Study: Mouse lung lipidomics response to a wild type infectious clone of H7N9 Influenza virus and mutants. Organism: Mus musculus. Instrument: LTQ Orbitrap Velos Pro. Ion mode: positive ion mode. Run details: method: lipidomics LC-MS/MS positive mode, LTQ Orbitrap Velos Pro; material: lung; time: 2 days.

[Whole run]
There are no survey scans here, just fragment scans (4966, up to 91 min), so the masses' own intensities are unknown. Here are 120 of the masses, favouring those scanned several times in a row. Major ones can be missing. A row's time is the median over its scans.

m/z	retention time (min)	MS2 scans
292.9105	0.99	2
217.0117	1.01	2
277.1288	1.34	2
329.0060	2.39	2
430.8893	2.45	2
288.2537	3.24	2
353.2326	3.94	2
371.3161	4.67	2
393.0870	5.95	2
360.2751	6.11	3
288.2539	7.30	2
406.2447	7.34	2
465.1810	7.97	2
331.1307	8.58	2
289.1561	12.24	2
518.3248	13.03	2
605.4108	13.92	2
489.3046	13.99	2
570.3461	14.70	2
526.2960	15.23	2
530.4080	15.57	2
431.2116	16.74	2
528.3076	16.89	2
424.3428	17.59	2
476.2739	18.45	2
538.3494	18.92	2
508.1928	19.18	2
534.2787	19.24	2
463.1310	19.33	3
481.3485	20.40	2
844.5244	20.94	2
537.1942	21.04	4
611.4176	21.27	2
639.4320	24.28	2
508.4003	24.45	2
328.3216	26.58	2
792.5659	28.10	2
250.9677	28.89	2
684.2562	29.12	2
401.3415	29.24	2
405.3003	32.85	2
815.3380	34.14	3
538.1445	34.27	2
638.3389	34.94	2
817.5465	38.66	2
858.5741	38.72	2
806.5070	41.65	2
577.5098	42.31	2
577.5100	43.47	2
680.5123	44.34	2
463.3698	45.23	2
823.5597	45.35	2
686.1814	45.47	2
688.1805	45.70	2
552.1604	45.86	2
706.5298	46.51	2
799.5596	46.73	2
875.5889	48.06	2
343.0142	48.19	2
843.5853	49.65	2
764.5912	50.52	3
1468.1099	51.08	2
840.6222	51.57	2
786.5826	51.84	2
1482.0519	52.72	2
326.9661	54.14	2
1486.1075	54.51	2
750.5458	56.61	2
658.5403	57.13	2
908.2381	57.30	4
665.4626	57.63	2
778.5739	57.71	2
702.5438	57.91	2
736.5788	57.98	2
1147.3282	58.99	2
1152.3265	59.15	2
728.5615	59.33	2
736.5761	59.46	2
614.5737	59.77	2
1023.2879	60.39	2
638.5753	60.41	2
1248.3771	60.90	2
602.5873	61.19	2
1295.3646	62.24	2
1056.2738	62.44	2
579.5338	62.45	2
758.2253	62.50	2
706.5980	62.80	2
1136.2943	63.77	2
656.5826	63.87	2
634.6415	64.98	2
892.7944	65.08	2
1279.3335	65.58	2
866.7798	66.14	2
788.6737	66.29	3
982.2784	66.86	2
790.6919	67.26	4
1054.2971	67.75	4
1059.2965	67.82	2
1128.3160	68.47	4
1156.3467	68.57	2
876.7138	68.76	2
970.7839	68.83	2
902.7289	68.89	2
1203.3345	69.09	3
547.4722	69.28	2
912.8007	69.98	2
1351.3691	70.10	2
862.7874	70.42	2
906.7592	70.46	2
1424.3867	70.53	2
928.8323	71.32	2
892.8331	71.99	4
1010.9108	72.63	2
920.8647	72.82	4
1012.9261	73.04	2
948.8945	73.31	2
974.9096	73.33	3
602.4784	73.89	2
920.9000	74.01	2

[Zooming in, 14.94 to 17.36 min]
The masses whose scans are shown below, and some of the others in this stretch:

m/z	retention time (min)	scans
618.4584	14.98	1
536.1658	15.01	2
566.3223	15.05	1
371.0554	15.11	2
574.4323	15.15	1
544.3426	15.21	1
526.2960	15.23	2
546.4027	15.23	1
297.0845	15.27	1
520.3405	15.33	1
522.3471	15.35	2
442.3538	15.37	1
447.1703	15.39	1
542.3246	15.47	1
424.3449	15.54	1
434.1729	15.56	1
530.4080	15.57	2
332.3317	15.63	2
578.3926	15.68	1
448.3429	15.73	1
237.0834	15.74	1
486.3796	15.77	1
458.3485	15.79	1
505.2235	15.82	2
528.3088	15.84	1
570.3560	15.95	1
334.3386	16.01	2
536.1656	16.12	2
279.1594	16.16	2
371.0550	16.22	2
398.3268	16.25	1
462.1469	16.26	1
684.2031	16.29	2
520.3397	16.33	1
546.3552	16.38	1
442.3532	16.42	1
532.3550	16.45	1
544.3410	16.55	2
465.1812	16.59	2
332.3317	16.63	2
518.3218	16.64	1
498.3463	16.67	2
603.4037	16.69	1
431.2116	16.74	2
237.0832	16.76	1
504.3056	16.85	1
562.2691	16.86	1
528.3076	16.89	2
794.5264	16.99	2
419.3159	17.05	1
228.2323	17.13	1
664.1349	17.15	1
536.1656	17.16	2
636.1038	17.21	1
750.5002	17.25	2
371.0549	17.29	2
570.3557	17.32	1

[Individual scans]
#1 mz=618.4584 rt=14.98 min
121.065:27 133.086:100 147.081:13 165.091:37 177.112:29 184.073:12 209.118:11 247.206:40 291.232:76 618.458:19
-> Tentative formulas, best first: C33H64NO9+ 0.56. Under C33H64NO9+: assigned product ions: 291.232 C19H31O2+, 247.206 C17H27O+, 209.118 C12H17O3+, 165.091 C10H13O2+, 147.081 C10H11O+, 121.065 C8H9O+. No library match.

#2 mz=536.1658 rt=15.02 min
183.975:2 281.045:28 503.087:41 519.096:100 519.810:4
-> Likely siloxane background ion. A better scan would help confirm this. Estimated probability 0.93.

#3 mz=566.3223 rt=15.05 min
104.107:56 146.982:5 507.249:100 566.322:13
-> Probably LPC 20:4, C28H50NO7P, as [M+Na]+. Estimated probability 0.89.
Annotated peaks:
- 104.107 = C5H14NO+
- 146.982 = C2H5NaO4P+
- 507.249 = C25H41NaO7P+ loss of C3H9N
- 566.322 = C28H50NNaO7P+ precursor

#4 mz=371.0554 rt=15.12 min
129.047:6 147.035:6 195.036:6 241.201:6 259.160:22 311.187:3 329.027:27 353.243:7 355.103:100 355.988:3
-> Likely metal adduct ion. A better scan would help confirm this. Estimated probability 0.64.

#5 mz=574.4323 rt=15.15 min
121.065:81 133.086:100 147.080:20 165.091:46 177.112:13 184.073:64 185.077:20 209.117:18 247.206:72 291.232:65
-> By mass alone: 133.086 C6H13O3+, 121.065 C8H9O+. Often a marker: 133.086 (polyethylene glycol unit); isomers are possible. Formula: undetermined. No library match.

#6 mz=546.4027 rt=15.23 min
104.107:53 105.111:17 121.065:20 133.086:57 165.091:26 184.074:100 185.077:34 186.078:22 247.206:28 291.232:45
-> By mass alone: 133.086 C6H13O3+, 121.065 C8H9O+, 104.107 C5H14NO+. Often a marker: 133.086 (polyethylene glycol unit), 104.107 (choline); isomers are possible. Formula: undetermined. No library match.

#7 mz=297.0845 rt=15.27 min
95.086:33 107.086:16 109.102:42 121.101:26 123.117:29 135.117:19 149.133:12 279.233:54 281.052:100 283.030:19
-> By mass alone: 107.086 C8H11+, 95.086 C7H11+. Formula: undetermined. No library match.

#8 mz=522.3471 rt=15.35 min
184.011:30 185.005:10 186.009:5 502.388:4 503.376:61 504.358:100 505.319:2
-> Tentative composition C26H51NO7P+. The selected precursor is its M+2 isotope peak.

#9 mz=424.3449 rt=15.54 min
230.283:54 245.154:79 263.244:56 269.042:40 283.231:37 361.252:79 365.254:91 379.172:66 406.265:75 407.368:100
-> Formula: undetermined. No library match.

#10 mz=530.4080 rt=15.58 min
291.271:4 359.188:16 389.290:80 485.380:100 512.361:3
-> Tentative composition C29H56NO7+. A better scan would help confirm this.

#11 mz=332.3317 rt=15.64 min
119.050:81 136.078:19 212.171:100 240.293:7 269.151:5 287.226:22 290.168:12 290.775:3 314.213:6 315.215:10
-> Ion formula C23H42N+; adduct and structure open. A better scan would help confirm this. Some main peaks are unassigned, so the spectrum may be mixed.

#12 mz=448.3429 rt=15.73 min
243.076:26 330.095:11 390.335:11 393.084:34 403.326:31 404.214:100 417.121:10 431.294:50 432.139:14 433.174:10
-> Tentative composition C27H46NO4+. A better scan would help confirm this. Some main peaks are unassigned, so the spectrum may be mixed.

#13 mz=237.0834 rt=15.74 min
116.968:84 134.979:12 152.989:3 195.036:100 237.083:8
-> Likely inorganic or metal-containing ion. Estimated probability 0.93.

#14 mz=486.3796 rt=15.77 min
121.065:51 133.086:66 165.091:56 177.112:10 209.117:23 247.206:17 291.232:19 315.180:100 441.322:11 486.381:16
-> Ion C27H52NO6+, likely [M+NH4]+ of C27H48O6; structure open. Estimated probability 0.96. Class: Benzene and substituted derivatives.
Annotated peaks:
- 121.065 = C8H9O+
- 165.091 = C10H13O2+
- 209.117 = C12H17O3+
- 247.206 = C17H27O+
- 315.180 = C16H27O6+ loss of C11H25N
- 441.322 = C25H45O6+ loss of C2H7N
- 486.381 = C27H52NO6+ precursor

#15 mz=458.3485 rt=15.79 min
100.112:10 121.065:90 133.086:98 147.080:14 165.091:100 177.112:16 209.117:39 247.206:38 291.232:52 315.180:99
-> Ion formula C25H48NO6+; adduct and structure open. Estimated probability 1.00. Class: Benzene and substituted derivatives.
Annotated peaks:
- 121.065 = C8H9O+
- 147.080 = C10H11O+
- 165.091 = C10H13O2+
- 209.117 = C12H17O3+
- 247.206 = C17H27O+
- 315.180 = C16H27O6+ loss of C9H21N

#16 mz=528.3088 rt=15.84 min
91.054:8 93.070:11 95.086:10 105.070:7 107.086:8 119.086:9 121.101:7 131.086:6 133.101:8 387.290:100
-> Fragments are those of a lysophosphatidylethanolamine. Mass fits LPE 22:5, C27H46NO7P, as [M+H]+.
Annotated peaks:
- 91.054 = C7H7+
- 93.070 = C7H9+
- 95.086 = C7H11+
- 105.070 = C8H9+
- 107.086 = C8H11+
- 119.086 = C9H11+
- 121.101 = C9H13+
- 131.086 = C10H11+
- 133.101 = C10H13+
- 387.290 = C25H39O3+ loss of C2H8NO4P

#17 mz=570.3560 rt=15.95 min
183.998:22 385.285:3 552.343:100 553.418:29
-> Ion formula C30H53NO7P+; adduct and structure open. A better scan would help confirm this.

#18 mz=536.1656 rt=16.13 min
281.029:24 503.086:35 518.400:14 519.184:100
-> Likely siloxane background ion. A better scan would help confirm this. Estimated probability 0.93.

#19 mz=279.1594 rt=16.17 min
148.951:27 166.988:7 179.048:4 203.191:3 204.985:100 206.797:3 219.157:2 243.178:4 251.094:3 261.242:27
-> Ion formula C16H23O4+; adduct and structure open. A better scan would help confirm this. Some main peaks are unassigned, so the spectrum may be mixed.

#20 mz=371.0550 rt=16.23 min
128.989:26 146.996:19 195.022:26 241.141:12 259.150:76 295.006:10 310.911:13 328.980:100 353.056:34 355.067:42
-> Likely metal adduct ion. A better scan would help confirm this. Estimated probability 0.76.

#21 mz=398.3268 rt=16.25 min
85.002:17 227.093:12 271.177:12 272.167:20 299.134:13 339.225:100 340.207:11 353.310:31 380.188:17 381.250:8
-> Ion formula C23H44NO4+; adduct and structure open. A better scan would help confirm this. Some main peaks are unassigned, so the spectrum may be mixed.

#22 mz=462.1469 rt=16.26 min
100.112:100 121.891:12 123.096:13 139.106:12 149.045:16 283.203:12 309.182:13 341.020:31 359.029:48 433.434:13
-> Likely siloxane background ion. Estimated probability 0.95.

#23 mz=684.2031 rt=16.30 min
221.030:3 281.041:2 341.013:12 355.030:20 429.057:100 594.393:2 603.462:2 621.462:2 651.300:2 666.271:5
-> Likely siloxane background ion. A better scan would help confirm this. Estimated probability 0.93.

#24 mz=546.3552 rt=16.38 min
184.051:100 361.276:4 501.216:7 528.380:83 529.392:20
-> Ion formula C28H53NO7P+; adduct and structure open. A better scan would help confirm this. Some main peaks are unassigned, so the spectrum may be mixed.

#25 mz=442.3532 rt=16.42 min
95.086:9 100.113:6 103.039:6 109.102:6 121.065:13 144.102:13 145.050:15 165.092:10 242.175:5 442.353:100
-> Tentative composition C25H48NO5+. A better scan would help confirm this. Estimated probability 0.74.
Annotated peaks:
- 95.086 = C7H11+
- 100.113 = C6H14N+
- 103.039 = C4H7O3+
- 109.102 = C8H13+
- 121.065 = C8H9O+
- 144.102 = C7H14NO2+
- 145.050 = C6H9O4+
- 165.092 = C10H13O2+
- 242.175 = C13H24NO3+
- 442.353 = C25H48NO5+ precursor

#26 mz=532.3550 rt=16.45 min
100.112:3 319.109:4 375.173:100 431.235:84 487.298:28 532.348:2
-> Losses from the precursor: C2H7N to 487.298. Tentative formulas, best first: C31H51NO4P+ 0.38. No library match.

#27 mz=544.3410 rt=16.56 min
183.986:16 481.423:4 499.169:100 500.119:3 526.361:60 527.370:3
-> Ion formula C28H51NO7P+; adduct and structure open. A better scan would help confirm this. Some main peaks are unassigned, so the spectrum may be mixed.

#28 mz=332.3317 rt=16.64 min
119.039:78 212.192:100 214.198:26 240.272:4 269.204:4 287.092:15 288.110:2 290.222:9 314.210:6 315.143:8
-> Ion formula C23H42N+; adduct and structure open. A better scan would help confirm this. Some main peaks are unassigned, so the spectrum may be mixed.

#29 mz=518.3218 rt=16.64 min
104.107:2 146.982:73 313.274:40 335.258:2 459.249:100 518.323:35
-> Ion C24H50NNaO7P+, likely [M+Na]+ of C24H50NO7P; structure open. Estimated probability 1.00.
Annotated peaks:
- 146.982 = C2H5NaO4P+
- 313.274 = C19H37O3+
- 459.249 = C21H41NaO7P+ loss of C3H9N
- 518.323 = C24H50NNaO7P+ precursor

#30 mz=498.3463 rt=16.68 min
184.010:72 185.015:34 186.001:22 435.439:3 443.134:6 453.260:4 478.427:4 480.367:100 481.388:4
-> Tentative composition C24H51NO7P+. The selected precursor is its M+2 isotope peak.

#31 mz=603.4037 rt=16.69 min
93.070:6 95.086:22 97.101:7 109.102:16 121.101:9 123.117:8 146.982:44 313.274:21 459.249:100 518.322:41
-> By mass alone: 123.117 C9H15+, 121.101 C9H13+, 109.102 C8H13+, 97.101 C7H13+, 95.086 C7H11+, 93.070 C7H9+. Formula: undetermined. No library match.

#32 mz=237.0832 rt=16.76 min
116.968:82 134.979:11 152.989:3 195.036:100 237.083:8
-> Likely inorganic or metal-containing ion. Estimated probability 0.93.

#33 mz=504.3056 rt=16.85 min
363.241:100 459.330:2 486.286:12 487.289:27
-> Tentative formulas, best first: C23H48NNaO7P+ 0.45. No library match.

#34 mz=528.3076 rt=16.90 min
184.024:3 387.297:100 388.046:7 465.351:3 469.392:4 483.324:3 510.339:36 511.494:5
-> Ion formula C27H47NO7P+; adduct and structure open. A better scan would help confirm this.

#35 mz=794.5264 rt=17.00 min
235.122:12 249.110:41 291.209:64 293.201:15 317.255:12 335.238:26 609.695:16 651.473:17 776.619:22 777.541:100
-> Ion formula C40H76NO14+; adduct and structure open. A better scan would help confirm this.

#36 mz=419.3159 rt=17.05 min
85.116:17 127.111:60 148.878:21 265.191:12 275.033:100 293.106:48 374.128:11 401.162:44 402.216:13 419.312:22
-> Tentative composition C26H43O4+. Some main peaks are unassigned, so the spectrum may be mixed.

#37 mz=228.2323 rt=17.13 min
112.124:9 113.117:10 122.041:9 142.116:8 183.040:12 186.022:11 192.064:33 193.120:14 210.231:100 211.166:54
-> Tentative composition C14H30NO+. Some main peaks are unassigned, so the spectrum may be mixed.

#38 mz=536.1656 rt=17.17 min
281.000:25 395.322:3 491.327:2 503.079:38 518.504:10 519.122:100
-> Likely siloxane background ion. A better scan would help confirm this. Estimated probability 0.93.

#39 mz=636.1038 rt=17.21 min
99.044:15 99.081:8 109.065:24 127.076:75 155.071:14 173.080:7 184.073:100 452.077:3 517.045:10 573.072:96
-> By mass alone: 155.071 C8H11O3+, 127.076 C7H11O2+, 109.065 C7H9O+, 99.081 C6H11O+, 99.044 C5H7O2+. Formula: undetermined. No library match.

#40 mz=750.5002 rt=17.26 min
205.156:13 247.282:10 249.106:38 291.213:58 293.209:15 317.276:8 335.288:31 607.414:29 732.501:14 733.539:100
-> Ion formula C38H72NO13+; adduct and structure open. A better scan would help confirm this. Some main peaks are unassigned, so the spectrum may be mixed.

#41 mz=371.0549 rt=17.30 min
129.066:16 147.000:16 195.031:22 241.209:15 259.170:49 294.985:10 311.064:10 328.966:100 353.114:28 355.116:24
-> Likely metal adduct ion. A better scan would help confirm this. Estimated probability 0.76.

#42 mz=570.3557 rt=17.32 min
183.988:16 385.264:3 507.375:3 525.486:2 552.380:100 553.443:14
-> Ion formula C30H53NO7P+; adduct and structure open. A better scan would help confirm this. Some main peaks are unassigned, so the spectrum may be mixed.

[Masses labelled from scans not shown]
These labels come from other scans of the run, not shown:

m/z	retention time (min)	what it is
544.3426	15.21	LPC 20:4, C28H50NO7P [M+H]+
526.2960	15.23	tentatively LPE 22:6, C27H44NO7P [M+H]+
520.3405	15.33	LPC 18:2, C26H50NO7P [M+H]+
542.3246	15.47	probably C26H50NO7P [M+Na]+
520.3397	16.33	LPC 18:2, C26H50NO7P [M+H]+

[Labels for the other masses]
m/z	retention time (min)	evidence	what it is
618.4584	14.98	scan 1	unknown
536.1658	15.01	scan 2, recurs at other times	probably a siloxane background ion (perhaps background, or a peak's tail)
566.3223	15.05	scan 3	likely LPC 20:4, C28H50NO7P [M+Na]+
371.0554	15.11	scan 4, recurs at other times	probably a metal adduct ion (perhaps background, or a peak's tail)
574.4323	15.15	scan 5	unknown
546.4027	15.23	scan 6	unknown
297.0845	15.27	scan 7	unknown
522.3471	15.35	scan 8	perhaps an isotope peak of C26H51NO7P+
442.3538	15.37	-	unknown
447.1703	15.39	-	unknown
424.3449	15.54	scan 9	unknown
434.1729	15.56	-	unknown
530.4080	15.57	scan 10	tentatively C29H56NO7+
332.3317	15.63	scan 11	probably C23H42N+ (the spectrum may be mixed)
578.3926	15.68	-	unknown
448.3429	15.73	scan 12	tentatively C27H46NO4+ (the spectrum may be mixed)
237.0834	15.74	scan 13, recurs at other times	probably an inorganic or metal-containing ion (perhaps background, or a peak's tail)
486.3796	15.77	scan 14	probably C27H48O6 [M+NH4]+
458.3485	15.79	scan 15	C25H48NO6+
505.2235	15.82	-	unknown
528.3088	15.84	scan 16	LPE 22:5, C27H46NO7P [M+H]+
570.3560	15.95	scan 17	probably C30H53NO7P+
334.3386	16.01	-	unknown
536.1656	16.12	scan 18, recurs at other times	probably a siloxane background ion (perhaps background, or a peak's tail)
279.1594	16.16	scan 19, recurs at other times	probably C16H23O4+ (the spectrum may be mixed) (perhaps background, or a peak's tail)
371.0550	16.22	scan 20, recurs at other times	probably a metal adduct ion (perhaps background, or a peak's tail)
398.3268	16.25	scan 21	probably C23H44NO4+ (the spectrum may be mixed)
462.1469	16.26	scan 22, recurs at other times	probably a siloxane background ion (perhaps background, or a peak's tail)
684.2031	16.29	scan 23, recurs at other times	probably a siloxane background ion (perhaps background, or a peak's tail)
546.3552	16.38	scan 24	probably C28H53NO7P+ (the spectrum may be mixed)
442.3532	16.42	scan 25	tentatively C25H48NO5+
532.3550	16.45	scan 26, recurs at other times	unknown (perhaps background, or a peak's tail)
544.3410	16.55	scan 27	probably C28H51NO7P+ (the spectrum may be mixed)
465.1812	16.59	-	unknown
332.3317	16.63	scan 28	probably C23H42N+ (the spectrum may be mixed)
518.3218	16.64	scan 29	probably C24H50NO7P [M+Na]+
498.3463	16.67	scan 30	perhaps an isotope peak of C24H51NO7P+
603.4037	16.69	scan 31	unknown
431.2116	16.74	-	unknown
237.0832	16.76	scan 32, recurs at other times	probably an inorganic or metal-containing ion (perhaps background, or a peak's tail)
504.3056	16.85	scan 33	unknown
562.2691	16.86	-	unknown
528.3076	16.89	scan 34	probably C27H47NO7P+
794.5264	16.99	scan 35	probably C40H76NO14+
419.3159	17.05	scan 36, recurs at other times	tentatively C26H43O4+ (the spectrum may be mixed) (perhaps background, or a peak's tail)
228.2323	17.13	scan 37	tentatively C14H30NO+ (the spectrum may be mixed)
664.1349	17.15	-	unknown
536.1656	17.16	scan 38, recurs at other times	probably a siloxane background ion (perhaps background, or a peak's tail)
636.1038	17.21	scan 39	unknown
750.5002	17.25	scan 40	probably C38H72NO13+ (the spectrum may be mixed)
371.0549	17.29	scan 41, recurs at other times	probably a metal adduct ion (perhaps background, or a peak's tail)
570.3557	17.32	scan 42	probably C30H53NO7P+ (the spectrum may be mixed)